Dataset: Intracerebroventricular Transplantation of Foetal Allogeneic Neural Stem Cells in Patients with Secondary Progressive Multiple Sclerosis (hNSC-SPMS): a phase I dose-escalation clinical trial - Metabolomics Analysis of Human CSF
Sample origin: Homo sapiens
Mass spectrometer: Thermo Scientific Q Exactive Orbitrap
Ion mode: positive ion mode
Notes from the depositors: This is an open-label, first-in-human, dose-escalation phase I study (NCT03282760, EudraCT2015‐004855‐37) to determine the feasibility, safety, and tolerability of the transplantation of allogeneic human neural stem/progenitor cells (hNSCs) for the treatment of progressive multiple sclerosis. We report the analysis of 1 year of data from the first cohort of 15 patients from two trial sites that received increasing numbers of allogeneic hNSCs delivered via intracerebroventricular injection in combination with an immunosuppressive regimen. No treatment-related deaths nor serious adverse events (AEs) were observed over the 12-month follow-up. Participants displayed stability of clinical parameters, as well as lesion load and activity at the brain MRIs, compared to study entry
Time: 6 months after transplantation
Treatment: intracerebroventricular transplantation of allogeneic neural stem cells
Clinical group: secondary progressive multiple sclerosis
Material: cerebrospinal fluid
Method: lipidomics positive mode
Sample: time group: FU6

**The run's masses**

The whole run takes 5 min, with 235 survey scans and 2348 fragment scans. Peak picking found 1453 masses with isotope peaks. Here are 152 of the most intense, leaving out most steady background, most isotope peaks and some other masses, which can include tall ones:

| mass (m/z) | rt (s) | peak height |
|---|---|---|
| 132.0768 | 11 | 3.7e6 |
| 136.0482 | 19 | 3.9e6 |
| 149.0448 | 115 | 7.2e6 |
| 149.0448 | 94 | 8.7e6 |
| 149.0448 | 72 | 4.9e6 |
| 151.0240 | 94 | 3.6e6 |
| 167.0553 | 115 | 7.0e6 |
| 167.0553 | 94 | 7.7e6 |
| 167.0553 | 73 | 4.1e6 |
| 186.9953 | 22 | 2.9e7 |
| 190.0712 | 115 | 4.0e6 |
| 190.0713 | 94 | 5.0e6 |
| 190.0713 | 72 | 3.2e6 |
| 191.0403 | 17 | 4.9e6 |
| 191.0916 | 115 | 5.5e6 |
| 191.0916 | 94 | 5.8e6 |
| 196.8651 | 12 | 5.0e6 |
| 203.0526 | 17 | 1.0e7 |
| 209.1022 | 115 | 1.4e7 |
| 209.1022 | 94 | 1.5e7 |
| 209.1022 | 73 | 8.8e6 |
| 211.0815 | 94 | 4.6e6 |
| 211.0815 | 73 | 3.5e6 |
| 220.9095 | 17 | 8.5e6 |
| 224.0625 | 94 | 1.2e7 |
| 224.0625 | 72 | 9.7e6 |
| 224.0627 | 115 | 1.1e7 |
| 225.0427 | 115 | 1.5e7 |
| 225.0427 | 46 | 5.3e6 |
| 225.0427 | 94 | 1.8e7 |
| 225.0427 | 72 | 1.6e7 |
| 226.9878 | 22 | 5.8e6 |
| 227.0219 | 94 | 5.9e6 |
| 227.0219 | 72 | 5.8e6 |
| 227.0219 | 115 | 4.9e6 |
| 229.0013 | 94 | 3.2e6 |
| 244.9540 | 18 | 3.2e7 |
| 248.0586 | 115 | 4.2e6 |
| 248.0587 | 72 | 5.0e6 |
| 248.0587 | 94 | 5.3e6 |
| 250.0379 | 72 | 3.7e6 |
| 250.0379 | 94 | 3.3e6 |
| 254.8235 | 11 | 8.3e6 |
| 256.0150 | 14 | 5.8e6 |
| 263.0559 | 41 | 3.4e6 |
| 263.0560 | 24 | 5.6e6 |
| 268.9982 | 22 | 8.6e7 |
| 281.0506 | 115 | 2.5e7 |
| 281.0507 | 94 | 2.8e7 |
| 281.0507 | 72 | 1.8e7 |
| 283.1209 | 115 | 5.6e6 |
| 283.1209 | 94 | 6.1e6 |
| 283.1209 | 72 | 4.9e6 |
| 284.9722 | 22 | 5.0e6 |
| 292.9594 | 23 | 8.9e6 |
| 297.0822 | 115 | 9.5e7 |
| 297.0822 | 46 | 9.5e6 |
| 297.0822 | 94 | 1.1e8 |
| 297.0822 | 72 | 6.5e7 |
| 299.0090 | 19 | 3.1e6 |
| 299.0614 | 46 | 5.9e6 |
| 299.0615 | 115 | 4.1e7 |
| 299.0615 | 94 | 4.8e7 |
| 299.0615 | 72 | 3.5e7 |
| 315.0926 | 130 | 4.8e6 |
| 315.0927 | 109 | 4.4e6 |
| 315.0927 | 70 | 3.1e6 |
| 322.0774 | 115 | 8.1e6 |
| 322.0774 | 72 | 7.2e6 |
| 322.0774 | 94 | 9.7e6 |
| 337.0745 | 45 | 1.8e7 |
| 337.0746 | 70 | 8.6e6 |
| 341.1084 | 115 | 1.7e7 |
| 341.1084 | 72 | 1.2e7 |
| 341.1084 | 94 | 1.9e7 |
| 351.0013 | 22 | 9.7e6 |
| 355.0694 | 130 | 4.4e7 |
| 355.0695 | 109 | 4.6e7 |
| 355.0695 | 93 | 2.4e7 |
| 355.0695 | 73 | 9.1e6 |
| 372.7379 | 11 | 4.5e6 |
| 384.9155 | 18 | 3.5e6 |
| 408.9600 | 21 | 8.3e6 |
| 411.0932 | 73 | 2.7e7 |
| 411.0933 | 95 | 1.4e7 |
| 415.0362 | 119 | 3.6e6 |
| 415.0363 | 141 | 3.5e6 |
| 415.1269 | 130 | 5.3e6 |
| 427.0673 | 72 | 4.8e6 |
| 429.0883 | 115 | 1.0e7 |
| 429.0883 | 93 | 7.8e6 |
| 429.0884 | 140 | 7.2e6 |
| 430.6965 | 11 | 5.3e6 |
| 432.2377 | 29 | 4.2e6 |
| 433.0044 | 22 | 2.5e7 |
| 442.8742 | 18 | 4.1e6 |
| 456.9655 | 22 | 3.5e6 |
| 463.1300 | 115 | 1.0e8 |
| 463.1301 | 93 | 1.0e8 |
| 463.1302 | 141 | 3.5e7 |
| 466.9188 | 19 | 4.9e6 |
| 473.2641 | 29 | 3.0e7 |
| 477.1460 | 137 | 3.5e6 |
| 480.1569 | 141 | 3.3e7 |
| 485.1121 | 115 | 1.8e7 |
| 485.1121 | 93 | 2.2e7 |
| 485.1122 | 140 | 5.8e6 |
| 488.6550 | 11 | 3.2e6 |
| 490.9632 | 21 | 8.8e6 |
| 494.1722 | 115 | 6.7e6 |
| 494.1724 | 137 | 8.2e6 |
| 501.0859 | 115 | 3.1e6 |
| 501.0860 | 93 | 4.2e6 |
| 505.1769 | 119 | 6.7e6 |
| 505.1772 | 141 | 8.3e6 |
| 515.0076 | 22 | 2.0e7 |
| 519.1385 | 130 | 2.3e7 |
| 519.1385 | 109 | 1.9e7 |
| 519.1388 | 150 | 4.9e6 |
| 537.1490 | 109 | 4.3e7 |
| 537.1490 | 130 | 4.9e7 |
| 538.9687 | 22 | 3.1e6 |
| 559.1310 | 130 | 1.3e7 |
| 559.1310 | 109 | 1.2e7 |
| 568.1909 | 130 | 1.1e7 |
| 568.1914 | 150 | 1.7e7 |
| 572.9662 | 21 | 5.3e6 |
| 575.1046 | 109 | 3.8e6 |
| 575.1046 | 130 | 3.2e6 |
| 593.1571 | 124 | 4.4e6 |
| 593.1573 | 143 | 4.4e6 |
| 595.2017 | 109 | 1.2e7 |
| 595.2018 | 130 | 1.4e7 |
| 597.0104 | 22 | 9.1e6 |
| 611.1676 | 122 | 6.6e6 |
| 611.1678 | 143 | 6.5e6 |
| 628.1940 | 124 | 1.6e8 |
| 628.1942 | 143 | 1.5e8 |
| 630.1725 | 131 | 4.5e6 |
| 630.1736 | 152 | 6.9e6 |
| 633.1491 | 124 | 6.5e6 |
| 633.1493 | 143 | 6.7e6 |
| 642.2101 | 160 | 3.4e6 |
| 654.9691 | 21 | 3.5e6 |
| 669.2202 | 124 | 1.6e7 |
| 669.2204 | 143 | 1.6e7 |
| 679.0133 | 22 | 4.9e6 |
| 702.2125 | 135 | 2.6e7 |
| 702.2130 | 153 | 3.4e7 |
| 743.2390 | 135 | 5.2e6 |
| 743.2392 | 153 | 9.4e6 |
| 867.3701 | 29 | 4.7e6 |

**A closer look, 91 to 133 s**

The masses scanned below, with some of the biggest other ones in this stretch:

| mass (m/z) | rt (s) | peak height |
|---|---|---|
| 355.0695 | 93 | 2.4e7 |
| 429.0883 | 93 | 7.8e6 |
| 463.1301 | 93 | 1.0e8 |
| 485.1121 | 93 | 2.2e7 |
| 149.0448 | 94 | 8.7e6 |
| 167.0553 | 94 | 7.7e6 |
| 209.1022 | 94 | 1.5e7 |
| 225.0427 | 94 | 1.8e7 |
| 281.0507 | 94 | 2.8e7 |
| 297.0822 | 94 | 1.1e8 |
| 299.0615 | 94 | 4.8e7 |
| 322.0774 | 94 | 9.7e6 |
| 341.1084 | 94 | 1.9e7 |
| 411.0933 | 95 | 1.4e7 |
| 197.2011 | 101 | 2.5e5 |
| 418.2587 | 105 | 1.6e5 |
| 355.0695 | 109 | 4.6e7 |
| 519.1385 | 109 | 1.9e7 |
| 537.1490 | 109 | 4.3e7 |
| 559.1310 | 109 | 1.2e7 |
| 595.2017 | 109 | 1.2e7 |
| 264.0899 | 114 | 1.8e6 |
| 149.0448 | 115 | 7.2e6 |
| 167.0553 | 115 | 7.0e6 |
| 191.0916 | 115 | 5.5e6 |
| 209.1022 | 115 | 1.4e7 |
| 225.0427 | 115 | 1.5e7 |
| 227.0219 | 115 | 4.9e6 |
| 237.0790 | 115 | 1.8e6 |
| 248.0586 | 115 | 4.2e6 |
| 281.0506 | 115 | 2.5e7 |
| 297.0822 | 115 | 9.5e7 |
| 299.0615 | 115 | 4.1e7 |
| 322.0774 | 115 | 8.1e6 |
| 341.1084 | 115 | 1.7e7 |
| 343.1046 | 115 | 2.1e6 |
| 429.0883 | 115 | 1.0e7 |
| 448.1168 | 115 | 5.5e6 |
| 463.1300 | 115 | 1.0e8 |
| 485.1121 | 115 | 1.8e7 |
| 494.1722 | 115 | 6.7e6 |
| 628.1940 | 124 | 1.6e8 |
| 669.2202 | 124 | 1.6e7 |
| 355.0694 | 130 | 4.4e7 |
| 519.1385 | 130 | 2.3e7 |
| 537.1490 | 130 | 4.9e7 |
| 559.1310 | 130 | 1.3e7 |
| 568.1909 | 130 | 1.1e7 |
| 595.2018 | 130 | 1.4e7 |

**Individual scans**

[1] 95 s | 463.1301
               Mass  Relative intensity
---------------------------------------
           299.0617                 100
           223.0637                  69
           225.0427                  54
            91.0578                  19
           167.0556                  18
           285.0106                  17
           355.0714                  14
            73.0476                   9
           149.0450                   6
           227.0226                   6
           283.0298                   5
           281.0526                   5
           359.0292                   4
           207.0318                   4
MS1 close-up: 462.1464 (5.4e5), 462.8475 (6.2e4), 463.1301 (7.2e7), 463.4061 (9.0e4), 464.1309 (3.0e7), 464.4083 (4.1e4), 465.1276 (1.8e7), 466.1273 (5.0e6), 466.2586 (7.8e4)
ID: Reads as siloxane background ion.

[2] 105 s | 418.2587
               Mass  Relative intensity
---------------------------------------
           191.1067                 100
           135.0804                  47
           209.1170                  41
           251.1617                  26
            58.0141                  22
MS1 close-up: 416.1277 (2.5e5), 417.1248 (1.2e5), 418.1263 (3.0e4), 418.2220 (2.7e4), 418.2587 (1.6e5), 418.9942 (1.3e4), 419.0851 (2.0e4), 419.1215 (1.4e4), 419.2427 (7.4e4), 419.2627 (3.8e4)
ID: Ion formula C24H36NO5+; adduct and structure open. Likely class: Benzene and substituted derivatives.
Peaks:
- 135.0804 C9H11O+
- 191.1067 C12H15O2+
- 209.1170 C12H17O3+

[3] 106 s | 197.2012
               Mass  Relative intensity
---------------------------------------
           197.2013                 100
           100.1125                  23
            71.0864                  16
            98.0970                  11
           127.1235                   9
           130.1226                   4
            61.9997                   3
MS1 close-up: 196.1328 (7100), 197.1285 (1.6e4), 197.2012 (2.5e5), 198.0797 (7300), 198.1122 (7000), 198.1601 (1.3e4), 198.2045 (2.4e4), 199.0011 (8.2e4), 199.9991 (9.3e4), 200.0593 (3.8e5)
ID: Ion formula C12H25N2+; adduct and structure open.
Peaks:
- 71.0864 C5H11+
- 98.0970 C6H12N+ (C6H13N lost)
- 100.1125 C6H14N+ (C6H11N lost)
- 127.1235 C7H15N2+ (C5H10 lost)
- 197.2013 precursor

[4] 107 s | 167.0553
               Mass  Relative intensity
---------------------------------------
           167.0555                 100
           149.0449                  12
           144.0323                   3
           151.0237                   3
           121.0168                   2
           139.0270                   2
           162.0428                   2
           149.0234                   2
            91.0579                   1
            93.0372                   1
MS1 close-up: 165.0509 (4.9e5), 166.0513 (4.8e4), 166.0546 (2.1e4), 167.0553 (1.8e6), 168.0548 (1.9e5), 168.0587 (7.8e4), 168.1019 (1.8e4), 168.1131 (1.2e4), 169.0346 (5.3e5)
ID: [M+H]+ of C5H10O6; best candidate, uncertain: Xylonic acid, O=C(O)C(O)C(O)C(O)CO.
Ranked candidates for C5H10O6 [M+H]+:
- Xylonic acid, O=C(O)C(O)C(O)C(O)CO (70%)
- not listed (30%)
Peaks:
- 149.0449 C5H9O5+ (H2O lost)
- 151.0237 C4H7O6+ (CH4 lost)
- 167.0555 precursor

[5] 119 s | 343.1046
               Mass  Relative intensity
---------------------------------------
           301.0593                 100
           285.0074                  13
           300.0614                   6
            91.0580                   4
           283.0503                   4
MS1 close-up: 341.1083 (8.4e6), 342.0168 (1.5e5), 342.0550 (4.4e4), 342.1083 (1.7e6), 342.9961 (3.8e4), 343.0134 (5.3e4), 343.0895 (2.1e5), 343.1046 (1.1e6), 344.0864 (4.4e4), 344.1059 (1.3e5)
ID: Ranked ion formulas (unconfirmed): C17H19N4S2+, score 0.09.

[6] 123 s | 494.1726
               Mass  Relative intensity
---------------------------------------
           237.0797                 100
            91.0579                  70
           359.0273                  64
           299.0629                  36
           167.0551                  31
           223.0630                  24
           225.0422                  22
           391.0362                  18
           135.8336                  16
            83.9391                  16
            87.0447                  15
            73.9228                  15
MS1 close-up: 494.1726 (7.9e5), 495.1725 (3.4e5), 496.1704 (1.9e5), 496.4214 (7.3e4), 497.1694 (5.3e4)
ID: Reads as siloxane background ion.

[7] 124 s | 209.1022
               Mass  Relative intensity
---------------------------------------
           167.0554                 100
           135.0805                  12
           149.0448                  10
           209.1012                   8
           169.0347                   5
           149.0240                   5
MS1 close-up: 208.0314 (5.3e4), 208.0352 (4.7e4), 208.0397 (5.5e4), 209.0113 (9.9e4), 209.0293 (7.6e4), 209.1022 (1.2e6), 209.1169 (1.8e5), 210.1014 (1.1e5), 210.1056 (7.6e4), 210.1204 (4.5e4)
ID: Tentative composition C8H17O6+.
Ranked candidates for C8H16O6 [M+H]+:
- propan-2-yl (2S,3R,4R)-2,3,4,5-tetrahydroxypentanoate, CC(C)OC(=O)C(O)C(O)C(O)CO (19%)
- not listed (81%)
Peaks:
- 149.0448 C5H9O5+ (C3H8O lost)
- 167.0554 C5H11O6+ (C3H6 lost)
- 209.1012 precursor

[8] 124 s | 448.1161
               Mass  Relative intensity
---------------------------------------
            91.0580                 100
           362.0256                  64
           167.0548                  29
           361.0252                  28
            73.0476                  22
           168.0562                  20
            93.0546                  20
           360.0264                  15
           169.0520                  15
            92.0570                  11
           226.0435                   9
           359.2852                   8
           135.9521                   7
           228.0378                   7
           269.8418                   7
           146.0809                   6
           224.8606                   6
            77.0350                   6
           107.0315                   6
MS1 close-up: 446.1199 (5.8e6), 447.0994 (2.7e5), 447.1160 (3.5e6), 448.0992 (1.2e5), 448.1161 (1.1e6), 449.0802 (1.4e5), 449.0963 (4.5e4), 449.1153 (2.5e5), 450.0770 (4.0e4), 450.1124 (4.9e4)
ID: Reads as metal adduct ion.

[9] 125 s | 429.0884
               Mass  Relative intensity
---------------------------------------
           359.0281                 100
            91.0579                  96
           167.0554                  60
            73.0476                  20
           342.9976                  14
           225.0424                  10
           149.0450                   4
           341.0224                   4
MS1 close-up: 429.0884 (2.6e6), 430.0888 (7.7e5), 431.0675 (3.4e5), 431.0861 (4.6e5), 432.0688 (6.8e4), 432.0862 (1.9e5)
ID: Reads as siloxane background ion.

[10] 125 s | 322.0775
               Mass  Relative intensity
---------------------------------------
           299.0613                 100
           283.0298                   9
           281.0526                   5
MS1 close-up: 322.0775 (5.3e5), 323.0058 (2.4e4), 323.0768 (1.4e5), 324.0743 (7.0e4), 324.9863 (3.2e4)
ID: Reads as siloxane background ion.

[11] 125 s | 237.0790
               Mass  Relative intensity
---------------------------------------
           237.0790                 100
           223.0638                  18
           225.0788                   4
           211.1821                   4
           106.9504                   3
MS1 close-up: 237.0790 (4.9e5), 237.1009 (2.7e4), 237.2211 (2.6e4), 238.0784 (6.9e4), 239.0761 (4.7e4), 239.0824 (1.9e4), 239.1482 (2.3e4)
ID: Tentative composition C12H14ClN2O+.
Peaks:
- 223.0638 C11H12ClN2O+ (CH2 lost)
- 237.0790 precursor

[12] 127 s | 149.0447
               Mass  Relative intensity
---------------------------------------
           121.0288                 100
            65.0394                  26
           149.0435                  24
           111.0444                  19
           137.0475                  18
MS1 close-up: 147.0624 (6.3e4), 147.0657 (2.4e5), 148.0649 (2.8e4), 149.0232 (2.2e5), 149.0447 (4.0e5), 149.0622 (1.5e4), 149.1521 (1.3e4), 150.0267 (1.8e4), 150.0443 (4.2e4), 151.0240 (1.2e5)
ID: This mass peaks at the same time as that of scan 4, and the two masses fit one molecule, C5H10O6, as [M+H]+ there and [M+H-H2O]+ here. So this ion is probably C5H9O5+.

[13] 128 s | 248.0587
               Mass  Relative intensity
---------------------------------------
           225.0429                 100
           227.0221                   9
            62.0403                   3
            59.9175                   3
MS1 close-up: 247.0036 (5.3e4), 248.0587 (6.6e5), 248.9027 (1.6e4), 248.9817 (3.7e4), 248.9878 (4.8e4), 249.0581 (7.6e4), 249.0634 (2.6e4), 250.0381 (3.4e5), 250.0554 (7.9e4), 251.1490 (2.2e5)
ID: Reads as siloxane background ion. A better scan would help confirm this.

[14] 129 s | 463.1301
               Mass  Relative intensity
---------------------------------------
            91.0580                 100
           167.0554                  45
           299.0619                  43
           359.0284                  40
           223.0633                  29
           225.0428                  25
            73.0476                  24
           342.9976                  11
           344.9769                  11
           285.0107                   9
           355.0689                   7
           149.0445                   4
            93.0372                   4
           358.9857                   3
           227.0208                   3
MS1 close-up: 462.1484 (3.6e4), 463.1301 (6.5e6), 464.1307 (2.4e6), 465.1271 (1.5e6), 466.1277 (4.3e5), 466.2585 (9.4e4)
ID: Reads as siloxane background ion.

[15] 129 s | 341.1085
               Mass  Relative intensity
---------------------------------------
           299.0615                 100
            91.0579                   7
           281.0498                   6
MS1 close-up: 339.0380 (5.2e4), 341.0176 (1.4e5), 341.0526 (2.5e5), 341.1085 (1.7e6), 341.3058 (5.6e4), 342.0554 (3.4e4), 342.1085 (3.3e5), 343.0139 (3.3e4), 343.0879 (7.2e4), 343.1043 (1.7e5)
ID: Reads as siloxane background ion.

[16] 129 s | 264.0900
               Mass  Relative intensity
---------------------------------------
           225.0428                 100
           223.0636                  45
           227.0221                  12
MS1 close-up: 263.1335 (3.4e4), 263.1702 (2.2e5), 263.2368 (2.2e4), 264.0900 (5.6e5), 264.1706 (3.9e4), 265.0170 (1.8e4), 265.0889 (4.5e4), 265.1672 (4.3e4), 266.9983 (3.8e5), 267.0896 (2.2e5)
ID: Reads as siloxane background ion.

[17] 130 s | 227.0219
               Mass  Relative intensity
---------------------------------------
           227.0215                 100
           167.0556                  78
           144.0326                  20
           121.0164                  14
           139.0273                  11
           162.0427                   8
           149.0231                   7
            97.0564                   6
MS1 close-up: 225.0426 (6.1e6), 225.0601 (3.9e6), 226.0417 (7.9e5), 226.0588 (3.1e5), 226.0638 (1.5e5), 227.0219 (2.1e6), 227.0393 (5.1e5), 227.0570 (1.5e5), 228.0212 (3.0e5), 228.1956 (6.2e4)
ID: Reads as siloxane background ion.

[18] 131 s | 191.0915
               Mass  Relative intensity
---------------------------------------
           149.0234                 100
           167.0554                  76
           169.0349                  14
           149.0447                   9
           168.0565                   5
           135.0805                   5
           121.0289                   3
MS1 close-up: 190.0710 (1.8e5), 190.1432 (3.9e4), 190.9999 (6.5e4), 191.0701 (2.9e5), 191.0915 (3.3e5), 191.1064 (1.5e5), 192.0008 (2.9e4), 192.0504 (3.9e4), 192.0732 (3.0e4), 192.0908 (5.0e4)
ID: Reads as siloxane background ion. The spectrum may be mixed.

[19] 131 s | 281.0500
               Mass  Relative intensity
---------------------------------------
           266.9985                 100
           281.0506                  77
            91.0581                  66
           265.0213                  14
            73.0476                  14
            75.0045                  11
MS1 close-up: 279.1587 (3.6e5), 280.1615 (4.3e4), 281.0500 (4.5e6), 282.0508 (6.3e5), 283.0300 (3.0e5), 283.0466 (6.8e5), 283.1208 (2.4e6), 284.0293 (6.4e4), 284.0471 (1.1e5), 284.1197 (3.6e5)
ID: Reads as siloxane background ion.

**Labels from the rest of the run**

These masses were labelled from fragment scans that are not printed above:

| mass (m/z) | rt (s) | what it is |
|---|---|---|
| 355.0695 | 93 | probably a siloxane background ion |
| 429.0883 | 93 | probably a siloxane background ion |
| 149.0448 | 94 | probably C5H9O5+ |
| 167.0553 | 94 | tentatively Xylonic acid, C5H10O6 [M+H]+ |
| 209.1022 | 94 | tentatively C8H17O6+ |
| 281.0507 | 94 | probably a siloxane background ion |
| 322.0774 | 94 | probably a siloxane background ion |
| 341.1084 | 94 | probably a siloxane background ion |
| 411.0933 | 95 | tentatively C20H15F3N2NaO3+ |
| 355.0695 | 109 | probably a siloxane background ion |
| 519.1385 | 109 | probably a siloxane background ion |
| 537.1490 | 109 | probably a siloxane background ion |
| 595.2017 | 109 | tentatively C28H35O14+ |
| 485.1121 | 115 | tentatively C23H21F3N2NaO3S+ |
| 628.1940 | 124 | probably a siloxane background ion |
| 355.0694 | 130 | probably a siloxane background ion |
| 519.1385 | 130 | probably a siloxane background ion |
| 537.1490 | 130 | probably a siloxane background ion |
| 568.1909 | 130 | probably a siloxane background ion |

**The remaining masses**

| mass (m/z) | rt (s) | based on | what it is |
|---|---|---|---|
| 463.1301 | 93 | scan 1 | probably a siloxane background ion |
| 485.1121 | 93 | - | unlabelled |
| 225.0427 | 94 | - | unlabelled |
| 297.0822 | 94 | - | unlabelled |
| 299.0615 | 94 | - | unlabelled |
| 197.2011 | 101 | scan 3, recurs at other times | C12H25N2+ (perhaps background, or a peak's tail) |
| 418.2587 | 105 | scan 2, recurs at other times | C24H36NO5+ (perhaps background, or a peak's tail) |
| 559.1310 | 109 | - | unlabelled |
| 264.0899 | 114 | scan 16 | probably a siloxane background ion |
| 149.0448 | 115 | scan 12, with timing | probably [M+H-H2O]+ of the molecule that gives 167.0553 (tentatively Xylonic acid) |
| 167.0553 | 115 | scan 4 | tentatively Xylonic acid, C5H10O6 [M+H]+ |
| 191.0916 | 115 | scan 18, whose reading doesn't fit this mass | unlabelled |
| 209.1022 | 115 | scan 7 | tentatively C8H17O6+ |
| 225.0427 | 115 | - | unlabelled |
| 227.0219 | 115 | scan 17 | probably a siloxane background ion |
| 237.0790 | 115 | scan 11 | tentatively C12H14ClN2O+ |
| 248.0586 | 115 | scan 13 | probably a siloxane background ion |
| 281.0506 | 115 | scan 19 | probably a siloxane background ion |
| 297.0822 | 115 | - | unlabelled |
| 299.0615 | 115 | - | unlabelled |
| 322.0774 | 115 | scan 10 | probably a siloxane background ion |
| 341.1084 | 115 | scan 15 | probably a siloxane background ion |
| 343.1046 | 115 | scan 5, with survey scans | probably an isotope peak of 341.1084 |
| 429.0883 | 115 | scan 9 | probably a siloxane background ion |
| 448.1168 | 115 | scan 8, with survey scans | probably an isotope peak of 445.1195 |
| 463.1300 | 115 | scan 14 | probably a siloxane background ion |
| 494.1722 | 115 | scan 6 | probably a siloxane background ion |
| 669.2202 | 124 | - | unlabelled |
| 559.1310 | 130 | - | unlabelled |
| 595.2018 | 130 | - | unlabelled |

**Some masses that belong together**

- At 115 s, 2 masses probably come from one molecule, tentatively Xylonic acid (C5H10O6): 167.0553 [M+H]+ and 149.0448 [M+H-H2O]+.